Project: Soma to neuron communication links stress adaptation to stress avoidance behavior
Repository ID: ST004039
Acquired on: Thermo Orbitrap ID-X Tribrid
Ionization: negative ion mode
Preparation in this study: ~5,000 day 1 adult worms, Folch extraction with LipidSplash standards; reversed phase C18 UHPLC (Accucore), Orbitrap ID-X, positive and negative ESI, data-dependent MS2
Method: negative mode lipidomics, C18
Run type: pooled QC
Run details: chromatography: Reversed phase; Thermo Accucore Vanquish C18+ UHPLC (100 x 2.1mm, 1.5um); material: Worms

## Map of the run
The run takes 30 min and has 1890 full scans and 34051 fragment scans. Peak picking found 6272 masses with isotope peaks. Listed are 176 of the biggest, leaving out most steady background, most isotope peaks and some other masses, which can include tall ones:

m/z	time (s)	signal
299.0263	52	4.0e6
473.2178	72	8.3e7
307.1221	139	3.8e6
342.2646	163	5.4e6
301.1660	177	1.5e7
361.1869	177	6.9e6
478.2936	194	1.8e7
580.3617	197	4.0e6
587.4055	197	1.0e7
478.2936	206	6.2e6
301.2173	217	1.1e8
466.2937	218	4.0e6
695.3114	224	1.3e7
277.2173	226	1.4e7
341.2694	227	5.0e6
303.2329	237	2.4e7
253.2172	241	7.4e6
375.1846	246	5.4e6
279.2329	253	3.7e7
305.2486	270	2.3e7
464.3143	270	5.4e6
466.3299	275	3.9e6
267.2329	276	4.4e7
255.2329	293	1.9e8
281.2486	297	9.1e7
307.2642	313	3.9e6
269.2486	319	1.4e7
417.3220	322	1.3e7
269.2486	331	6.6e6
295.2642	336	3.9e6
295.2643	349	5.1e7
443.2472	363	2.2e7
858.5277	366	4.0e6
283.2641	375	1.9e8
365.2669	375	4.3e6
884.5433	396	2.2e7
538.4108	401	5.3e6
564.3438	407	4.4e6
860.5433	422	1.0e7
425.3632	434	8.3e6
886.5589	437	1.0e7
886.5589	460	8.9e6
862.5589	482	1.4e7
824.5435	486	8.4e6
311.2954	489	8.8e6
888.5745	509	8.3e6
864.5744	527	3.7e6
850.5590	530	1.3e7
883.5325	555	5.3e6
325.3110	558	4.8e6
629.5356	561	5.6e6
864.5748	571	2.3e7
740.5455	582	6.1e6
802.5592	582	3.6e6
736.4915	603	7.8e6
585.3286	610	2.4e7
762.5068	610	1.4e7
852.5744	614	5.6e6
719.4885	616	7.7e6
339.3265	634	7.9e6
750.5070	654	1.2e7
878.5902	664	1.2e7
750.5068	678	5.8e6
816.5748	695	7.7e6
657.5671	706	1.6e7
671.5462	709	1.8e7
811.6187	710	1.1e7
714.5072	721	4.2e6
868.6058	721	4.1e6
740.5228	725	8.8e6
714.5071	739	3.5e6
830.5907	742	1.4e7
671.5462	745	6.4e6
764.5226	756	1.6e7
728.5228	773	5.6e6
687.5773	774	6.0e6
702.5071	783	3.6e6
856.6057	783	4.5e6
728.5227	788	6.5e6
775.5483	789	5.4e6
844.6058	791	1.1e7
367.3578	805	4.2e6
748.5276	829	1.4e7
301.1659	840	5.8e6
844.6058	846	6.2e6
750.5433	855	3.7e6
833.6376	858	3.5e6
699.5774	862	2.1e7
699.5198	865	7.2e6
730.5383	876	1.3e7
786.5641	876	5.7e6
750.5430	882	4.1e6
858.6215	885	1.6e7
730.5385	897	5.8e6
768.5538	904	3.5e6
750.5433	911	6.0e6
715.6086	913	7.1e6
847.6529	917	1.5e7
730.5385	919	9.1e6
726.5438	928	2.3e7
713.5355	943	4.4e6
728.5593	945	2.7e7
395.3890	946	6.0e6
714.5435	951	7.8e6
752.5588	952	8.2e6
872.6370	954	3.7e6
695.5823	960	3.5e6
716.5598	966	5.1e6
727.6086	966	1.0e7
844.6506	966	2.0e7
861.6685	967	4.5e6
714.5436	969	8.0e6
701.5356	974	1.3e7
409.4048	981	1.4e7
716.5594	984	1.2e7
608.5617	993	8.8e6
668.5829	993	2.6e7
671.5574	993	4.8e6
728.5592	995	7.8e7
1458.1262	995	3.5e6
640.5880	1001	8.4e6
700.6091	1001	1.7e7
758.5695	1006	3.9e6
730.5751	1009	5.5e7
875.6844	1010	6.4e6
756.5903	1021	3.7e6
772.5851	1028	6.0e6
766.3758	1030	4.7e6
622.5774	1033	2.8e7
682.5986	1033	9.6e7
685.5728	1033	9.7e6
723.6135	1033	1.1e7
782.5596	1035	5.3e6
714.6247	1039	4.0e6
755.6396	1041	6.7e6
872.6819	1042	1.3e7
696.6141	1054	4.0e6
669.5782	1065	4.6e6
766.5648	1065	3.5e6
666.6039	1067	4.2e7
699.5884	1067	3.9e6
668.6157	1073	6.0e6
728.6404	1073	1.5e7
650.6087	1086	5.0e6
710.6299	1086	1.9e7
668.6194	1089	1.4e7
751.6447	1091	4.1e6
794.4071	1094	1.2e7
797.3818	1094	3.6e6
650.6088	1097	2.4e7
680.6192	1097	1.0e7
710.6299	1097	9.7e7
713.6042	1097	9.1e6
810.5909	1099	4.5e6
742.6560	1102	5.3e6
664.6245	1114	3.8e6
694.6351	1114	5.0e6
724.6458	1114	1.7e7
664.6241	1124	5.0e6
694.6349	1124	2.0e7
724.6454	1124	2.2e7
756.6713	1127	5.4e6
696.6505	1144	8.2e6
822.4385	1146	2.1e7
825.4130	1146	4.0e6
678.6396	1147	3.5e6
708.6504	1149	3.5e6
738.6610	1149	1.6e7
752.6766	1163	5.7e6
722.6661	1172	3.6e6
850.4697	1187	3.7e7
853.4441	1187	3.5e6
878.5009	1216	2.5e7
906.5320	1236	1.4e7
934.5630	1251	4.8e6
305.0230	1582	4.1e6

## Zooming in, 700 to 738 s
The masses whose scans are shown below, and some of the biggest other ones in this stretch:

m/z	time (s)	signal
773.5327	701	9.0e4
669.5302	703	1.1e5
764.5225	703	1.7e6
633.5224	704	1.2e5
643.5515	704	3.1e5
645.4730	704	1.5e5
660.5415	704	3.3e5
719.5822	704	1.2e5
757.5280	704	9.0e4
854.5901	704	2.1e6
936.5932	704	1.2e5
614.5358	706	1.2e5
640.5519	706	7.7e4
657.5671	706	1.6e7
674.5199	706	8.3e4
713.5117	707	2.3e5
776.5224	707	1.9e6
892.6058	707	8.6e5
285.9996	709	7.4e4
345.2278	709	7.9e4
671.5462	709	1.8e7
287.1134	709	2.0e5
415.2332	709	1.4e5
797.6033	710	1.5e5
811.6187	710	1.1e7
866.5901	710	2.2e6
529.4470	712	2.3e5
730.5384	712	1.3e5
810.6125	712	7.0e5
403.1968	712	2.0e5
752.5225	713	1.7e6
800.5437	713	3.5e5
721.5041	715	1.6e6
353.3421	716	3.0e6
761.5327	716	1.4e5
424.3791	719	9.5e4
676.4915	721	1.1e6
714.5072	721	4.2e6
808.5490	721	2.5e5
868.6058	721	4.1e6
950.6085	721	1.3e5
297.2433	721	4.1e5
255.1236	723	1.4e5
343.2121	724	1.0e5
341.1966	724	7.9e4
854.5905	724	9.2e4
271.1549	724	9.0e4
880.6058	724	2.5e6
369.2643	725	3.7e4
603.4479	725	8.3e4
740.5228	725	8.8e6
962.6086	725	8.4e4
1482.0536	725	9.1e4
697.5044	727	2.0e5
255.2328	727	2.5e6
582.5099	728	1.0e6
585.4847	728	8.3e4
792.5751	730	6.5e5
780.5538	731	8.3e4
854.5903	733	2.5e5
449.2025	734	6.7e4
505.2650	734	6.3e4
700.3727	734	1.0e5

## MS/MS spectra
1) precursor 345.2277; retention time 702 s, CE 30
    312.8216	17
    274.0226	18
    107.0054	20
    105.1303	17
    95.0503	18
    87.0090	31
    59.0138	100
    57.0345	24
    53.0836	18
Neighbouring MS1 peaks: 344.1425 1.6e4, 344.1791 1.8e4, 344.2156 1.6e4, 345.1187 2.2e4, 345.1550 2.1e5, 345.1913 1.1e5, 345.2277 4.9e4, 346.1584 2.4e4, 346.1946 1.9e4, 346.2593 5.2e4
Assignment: The ion is C18H33O6-. A better scan would help confirm this. The spectrum may be mixed.
Fragment ions: m/z 57.0345 C3H5O-; m/z 59.0138 C2H3O2-; m/z 87.0090 C3H3O3-; m/z 95.0503 C6H7O-

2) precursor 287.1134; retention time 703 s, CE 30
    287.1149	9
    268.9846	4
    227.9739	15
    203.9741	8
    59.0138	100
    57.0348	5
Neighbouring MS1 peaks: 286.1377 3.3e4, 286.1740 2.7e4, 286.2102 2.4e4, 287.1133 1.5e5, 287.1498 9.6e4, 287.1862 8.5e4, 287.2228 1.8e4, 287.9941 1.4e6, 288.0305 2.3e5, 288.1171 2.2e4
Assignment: Best ion formula, uncertain: C13H19O7-. The spectrum may be mixed.
Fragment ions: m/z 57.0348 C3H5O-; m/z 59.0138 C2H3O2-; m/z 287.1149 C13H19O7- precursor

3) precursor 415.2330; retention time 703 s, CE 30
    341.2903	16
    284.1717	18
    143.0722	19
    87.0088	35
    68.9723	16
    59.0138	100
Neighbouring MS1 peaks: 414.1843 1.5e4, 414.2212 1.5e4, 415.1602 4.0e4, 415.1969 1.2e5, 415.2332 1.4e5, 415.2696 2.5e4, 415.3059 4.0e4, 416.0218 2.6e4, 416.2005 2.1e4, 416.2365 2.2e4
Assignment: Best ion formula, uncertain: C21H35O8-. A better scan would help confirm this. The spectrum may be mixed.
Fragment ions: m/z 59.0138 C2H3O2-; m/z 87.0088 C3H3O3-; m/z 143.0722 C7H11O3-

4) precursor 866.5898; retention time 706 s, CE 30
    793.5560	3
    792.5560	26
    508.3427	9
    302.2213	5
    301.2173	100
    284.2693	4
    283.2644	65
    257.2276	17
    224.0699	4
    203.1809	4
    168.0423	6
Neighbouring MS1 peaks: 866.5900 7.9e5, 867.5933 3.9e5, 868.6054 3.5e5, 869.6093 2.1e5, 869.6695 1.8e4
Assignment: Fragments are those of a phosphatidylcholine. Mass fits PC 18:0_20:5, C46H82NO8P, as [M+CH3COO]-.
Fragment ions: m/z 168.0423 C4H11NO4P-; m/z 224.0699 C7H15NO5P-; m/z 257.2276 C19H29-; m/z 283.2644 C18H35O2-; m/z 301.2173 C20H29O2-; m/z 792.5560 C45H79NO8P-

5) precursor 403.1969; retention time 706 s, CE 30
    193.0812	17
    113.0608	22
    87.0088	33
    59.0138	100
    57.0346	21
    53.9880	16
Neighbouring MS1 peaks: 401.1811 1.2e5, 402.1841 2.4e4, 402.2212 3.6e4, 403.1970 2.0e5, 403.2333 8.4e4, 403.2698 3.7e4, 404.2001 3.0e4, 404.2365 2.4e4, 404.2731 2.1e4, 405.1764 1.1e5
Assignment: The ion is C19H31O9-.
Fragment ions: m/z 57.0346 C3H5O-; m/z 59.0138 C2H3O2-; m/z 87.0088 C3H3O3-; m/z 113.0608 C6H9O2-

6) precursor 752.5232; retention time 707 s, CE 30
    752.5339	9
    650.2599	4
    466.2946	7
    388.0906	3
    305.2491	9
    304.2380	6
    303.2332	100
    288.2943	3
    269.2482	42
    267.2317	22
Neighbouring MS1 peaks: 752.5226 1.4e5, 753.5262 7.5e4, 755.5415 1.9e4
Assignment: Ion C42H75NO8P-, likely [M-H]- of C42H76NO8P; structure open.
Fragment ions: m/z 269.2482 C17H33O2-; m/z 303.2332 C20H31O2-; m/z 305.2491 C20H33O2-; m/z 466.2946 C22H45NO7P-

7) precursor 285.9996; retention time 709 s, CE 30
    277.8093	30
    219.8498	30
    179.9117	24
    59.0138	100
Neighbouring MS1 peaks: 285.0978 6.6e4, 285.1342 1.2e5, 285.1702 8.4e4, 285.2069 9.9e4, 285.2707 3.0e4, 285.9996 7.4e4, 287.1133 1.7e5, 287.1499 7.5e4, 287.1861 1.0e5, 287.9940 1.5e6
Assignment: Reads as inorganic or metal-containing ion. The spectrum may be mixed.

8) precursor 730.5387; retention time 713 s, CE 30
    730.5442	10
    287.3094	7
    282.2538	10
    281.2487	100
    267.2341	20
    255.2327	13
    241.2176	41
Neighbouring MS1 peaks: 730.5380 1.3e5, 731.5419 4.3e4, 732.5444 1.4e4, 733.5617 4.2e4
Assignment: Ion C40H77NO8P-, likely [M-H]- of C40H78NO8P; structure open.
Candidates for C40H78NO8P [M-H]-, with the chance of each: PE-NMe2(18:1(11Z)/15:0), CCCCCCC=CCCCCCCCCCC(=O)OCC(COP(=O)(O)OCCN(C)C)OC(=O)CCCCCCCCCCCCCC (0.23); PE-NMe2(15:0/18:1(11Z)), CCCCCCC=CCCCCCCCCCC(=O)OC(COC(=O)CCCCCCCCCCCCCC)COP(=O)(O)OCCN(C)C (0.19); something else (0.58)
Fragment ions: m/z 241.2176 C15H29O2-; m/z 255.2327 C16H31O2-; m/z 281.2487 C18H33O2-; m/z 730.5442 C40H77NO8P- precursor

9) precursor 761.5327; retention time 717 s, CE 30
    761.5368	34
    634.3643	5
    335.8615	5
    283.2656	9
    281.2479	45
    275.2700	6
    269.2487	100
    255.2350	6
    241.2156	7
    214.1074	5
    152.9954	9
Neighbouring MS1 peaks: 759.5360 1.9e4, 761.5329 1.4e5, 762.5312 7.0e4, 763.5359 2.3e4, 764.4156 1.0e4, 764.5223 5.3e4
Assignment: PG 17:0_18:1, C41H79O10P, [M-H]-; phosphatidylglycerol (or its isomer BMP) by its class-specific fragments.
Fragment ions: m/z 152.9954 C3H6O5P-; m/z 269.2487 C17H33O2-; m/z 281.2479 C18H33O2-; m/z 761.5368 C41H78O10P- precursor

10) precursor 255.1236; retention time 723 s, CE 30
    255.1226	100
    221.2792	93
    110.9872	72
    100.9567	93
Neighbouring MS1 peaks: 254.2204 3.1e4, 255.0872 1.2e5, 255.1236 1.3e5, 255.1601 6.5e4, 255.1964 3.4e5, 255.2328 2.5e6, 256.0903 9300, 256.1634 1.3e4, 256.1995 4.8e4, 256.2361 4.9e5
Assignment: Best ion formula, uncertain: C13H19O5-. A better scan would help confirm this. The spectrum may be mixed.

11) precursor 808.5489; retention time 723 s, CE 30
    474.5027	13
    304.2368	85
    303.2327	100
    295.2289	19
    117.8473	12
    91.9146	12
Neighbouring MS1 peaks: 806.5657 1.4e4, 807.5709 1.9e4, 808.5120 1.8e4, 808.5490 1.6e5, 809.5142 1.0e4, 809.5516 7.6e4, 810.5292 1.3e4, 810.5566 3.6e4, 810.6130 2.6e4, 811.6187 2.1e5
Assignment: Tentatively the lipid PS O-39:5 (C45H80NO9P, [M-H]-).

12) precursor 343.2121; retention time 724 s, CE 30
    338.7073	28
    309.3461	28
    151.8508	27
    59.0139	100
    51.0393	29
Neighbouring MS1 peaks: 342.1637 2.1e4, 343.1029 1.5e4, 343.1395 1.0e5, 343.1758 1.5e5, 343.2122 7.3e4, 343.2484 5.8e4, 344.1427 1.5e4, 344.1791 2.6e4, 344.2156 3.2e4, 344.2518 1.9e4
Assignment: Best ion formula, uncertain: C18H31O6-. The spectrum may be mixed.

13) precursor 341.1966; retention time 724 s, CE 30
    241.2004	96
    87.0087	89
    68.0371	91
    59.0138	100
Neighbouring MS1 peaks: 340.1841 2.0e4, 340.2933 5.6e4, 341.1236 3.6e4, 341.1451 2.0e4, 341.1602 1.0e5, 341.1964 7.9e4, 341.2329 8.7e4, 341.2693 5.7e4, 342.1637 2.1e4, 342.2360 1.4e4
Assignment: Best ion formula, uncertain: C18H29O6-. The spectrum may be mixed.
Fragment ions: m/z 59.0138 C2H3O2-; m/z 87.0087 C3H3O3-

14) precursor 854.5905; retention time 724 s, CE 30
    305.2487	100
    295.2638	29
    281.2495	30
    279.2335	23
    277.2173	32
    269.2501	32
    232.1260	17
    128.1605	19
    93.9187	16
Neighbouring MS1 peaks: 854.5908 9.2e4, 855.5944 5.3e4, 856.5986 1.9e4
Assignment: Ion C47H85NO10P-, likely [M+CH3COO]- of C45H82NO8P; structure open. Likely class: Glycerophospholipids.
Fragment ions: m/z 277.2173 C18H29O2-; m/z 279.2335 C18H31O2-; m/z 295.2638 C19H35O2-; m/z 305.2487 C20H33O2-

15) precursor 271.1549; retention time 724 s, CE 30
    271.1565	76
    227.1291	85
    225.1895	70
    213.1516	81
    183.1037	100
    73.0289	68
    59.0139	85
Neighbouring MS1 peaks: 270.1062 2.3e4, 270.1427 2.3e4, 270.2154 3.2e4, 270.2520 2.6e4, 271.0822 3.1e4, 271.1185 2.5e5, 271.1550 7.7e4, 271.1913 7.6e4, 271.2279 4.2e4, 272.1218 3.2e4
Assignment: Best ion formula, uncertain: C14H23O5-. A better scan would help confirm this. The spectrum may be mixed.

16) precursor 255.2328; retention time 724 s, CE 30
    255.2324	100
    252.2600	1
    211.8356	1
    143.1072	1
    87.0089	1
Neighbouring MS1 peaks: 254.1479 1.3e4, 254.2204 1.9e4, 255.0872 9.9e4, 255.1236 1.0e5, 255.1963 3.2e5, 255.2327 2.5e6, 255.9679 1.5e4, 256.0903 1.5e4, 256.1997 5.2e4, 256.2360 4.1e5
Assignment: Best ion formula, uncertain: C16H31O2-. Possibly formed in the source.

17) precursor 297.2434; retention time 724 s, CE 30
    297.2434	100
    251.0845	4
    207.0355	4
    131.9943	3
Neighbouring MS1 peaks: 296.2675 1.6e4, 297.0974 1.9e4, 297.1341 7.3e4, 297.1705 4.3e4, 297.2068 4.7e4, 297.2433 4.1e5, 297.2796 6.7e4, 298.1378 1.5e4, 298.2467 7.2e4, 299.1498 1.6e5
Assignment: Best ion formula, uncertain: C18H33O3-. A better scan would help confirm this.

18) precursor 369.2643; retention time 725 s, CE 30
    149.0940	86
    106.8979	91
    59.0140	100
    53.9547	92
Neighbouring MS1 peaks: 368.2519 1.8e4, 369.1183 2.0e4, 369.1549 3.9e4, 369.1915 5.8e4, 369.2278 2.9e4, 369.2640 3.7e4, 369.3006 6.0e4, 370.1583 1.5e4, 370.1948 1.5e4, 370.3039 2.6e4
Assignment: Best ion formula, uncertain: C21H37O5-. The spectrum may be mixed.

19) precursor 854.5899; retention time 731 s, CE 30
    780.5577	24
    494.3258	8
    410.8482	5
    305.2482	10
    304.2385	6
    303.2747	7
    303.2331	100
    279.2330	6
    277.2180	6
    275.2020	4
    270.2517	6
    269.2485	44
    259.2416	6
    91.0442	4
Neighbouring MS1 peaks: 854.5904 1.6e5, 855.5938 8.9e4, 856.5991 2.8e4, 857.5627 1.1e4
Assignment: [M+CH3COO]- of PC 17:0_20:4, C45H82NO8P (rule-based lipid annotation). Double-bond positions are not determined.
Fragment ions: m/z 269.2485 C17H33O2-; m/z 275.2020 C18H27O2-; m/z 277.2180 C18H29O2-; m/z 279.2330 C18H31O2-; m/z 303.2331 C20H31O2-; m/z 305.2482 C20H33O2-; m/z 494.3258 C24H49NO7P-

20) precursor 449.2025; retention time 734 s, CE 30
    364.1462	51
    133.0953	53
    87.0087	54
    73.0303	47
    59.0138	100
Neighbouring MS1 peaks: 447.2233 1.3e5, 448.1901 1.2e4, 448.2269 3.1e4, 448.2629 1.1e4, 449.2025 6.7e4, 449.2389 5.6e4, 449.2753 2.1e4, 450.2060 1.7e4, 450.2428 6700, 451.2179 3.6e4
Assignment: Best ion formula, uncertain: C20H33O11-. The spectrum may be mixed.
Fragment ions: m/z 59.0138 C2H3O2-; m/z 73.0303 C3H5O2-; m/z 87.0087 C3H3O3-

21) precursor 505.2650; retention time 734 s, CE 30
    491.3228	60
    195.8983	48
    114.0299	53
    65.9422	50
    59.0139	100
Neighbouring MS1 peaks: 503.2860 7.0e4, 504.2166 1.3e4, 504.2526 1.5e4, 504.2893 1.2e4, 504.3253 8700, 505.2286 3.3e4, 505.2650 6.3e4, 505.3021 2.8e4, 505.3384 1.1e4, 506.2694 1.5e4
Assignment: Best ion formula, uncertain: C24H41O11-. This ion alone may not settle the call. Much of the strong signal is not assigned to this ion. The spectrum may be mixed.

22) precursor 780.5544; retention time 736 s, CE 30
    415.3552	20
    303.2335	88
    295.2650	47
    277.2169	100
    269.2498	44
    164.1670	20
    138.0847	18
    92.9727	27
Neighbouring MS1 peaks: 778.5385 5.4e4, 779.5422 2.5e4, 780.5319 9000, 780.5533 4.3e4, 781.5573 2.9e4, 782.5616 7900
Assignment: Ion C44H79NO8P-, likely [M-H]- of C44H80NO8P; structure open.
Fragment ions: m/z 277.2169 C18H29O2-; m/z 295.2650 C19H35O2-; m/z 303.2335 C20H31O2-

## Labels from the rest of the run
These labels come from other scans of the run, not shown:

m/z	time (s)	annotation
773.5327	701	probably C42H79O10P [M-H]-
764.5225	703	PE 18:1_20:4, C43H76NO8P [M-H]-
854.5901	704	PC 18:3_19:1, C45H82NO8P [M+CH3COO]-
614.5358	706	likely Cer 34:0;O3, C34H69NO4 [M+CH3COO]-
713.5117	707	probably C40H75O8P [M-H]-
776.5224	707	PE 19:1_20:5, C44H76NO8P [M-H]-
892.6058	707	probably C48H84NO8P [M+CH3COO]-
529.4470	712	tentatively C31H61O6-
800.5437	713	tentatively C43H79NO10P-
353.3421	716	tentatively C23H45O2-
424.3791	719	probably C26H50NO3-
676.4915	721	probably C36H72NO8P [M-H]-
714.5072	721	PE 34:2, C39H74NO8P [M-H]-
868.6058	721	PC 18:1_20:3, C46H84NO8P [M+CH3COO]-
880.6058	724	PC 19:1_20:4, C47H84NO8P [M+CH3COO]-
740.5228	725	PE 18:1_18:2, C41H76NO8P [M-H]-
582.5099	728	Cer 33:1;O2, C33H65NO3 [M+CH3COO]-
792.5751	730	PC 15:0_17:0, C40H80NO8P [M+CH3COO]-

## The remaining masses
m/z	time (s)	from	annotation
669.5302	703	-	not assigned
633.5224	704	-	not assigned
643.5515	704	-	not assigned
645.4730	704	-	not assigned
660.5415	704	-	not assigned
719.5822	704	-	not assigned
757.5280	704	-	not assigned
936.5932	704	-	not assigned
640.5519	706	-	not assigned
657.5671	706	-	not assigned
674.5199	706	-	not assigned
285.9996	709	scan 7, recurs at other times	probably an inorganic or metal-containing ion (perhaps background, or a peak's tail)
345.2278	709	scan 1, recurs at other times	probably C18H33O6- (the spectrum may be mixed) (perhaps background, or a peak's tail)
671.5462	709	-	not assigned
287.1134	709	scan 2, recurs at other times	tentatively C13H19O7- (the spectrum may be mixed) (perhaps background, or a peak's tail)
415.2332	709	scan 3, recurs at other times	tentatively C21H35O8- (the spectrum may be mixed) (perhaps background, or a peak's tail)
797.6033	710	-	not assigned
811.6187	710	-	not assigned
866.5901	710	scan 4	PC 18:0_20:5, C46H82NO8P [M+CH3COO]-
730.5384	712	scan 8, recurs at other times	probably C40H78NO8P [M-H]- (perhaps background, or a peak's tail)
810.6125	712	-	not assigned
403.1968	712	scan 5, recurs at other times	C19H31O9- (perhaps background, or a peak's tail)
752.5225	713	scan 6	probably C42H76NO8P [M-H]-
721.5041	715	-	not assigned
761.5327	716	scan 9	PG 17:0_18:1 or its isomer BMP, C41H79O10P [M-H]-
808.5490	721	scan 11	tentatively PS O-39:5, C45H80NO9P [M-H]-
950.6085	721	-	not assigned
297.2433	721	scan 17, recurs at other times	tentatively C18H33O3- (perhaps background, or a peak's tail)
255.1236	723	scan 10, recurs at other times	tentatively C13H19O5- (the spectrum may be mixed) (perhaps background, or a peak's tail)
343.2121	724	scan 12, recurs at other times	tentatively C18H31O6- (the spectrum may be mixed) (perhaps background, or a peak's tail)
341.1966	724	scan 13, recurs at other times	tentatively C18H29O6- (the spectrum may be mixed) (perhaps background, or a peak's tail)
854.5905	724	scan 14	probably C45H82NO8P [M+CH3COO]-
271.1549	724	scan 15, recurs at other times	tentatively C14H23O5- (the spectrum may be mixed) (perhaps background, or a peak's tail)
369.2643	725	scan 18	tentatively C21H37O5- (the spectrum may be mixed)
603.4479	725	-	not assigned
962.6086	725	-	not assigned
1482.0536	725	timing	probably [2M-H]- of the molecule that gives 740.5228 (PE 18:1_18:2)
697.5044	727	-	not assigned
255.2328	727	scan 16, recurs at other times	tentatively C16H31O2- (perhaps background, or a peak's tail)
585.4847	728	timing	probably [M+NO3]- of the molecule that gives 582.5099 (Cer 33:1;O2)
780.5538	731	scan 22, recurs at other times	probably C44H80NO8P [M-H]- (perhaps background, or a peak's tail)
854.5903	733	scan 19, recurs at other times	PC 17:0_20:4, C45H82NO8P [M+CH3COO]- (perhaps background, or a peak's tail)
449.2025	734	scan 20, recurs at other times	tentatively C20H33O11- (the spectrum may be mixed) (perhaps background, or a peak's tail)
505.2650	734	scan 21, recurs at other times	tentatively C24H41O11- (the spectrum may be mixed) (perhaps background, or a peak's tail)
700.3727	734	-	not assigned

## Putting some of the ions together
- At 725 s, 2 masses probably come from one molecule, PE 18:1_18:2 (C41H76NO8P): 740.5228 [M-H]- and 1482.0536 [2M-H]-.
- At 728 s, 2 masses probably come from one molecule, Cer 33:1;O2 (C33H65NO3): 582.5099 [M+CH3COO]- and 585.4847 [M+NO3]-.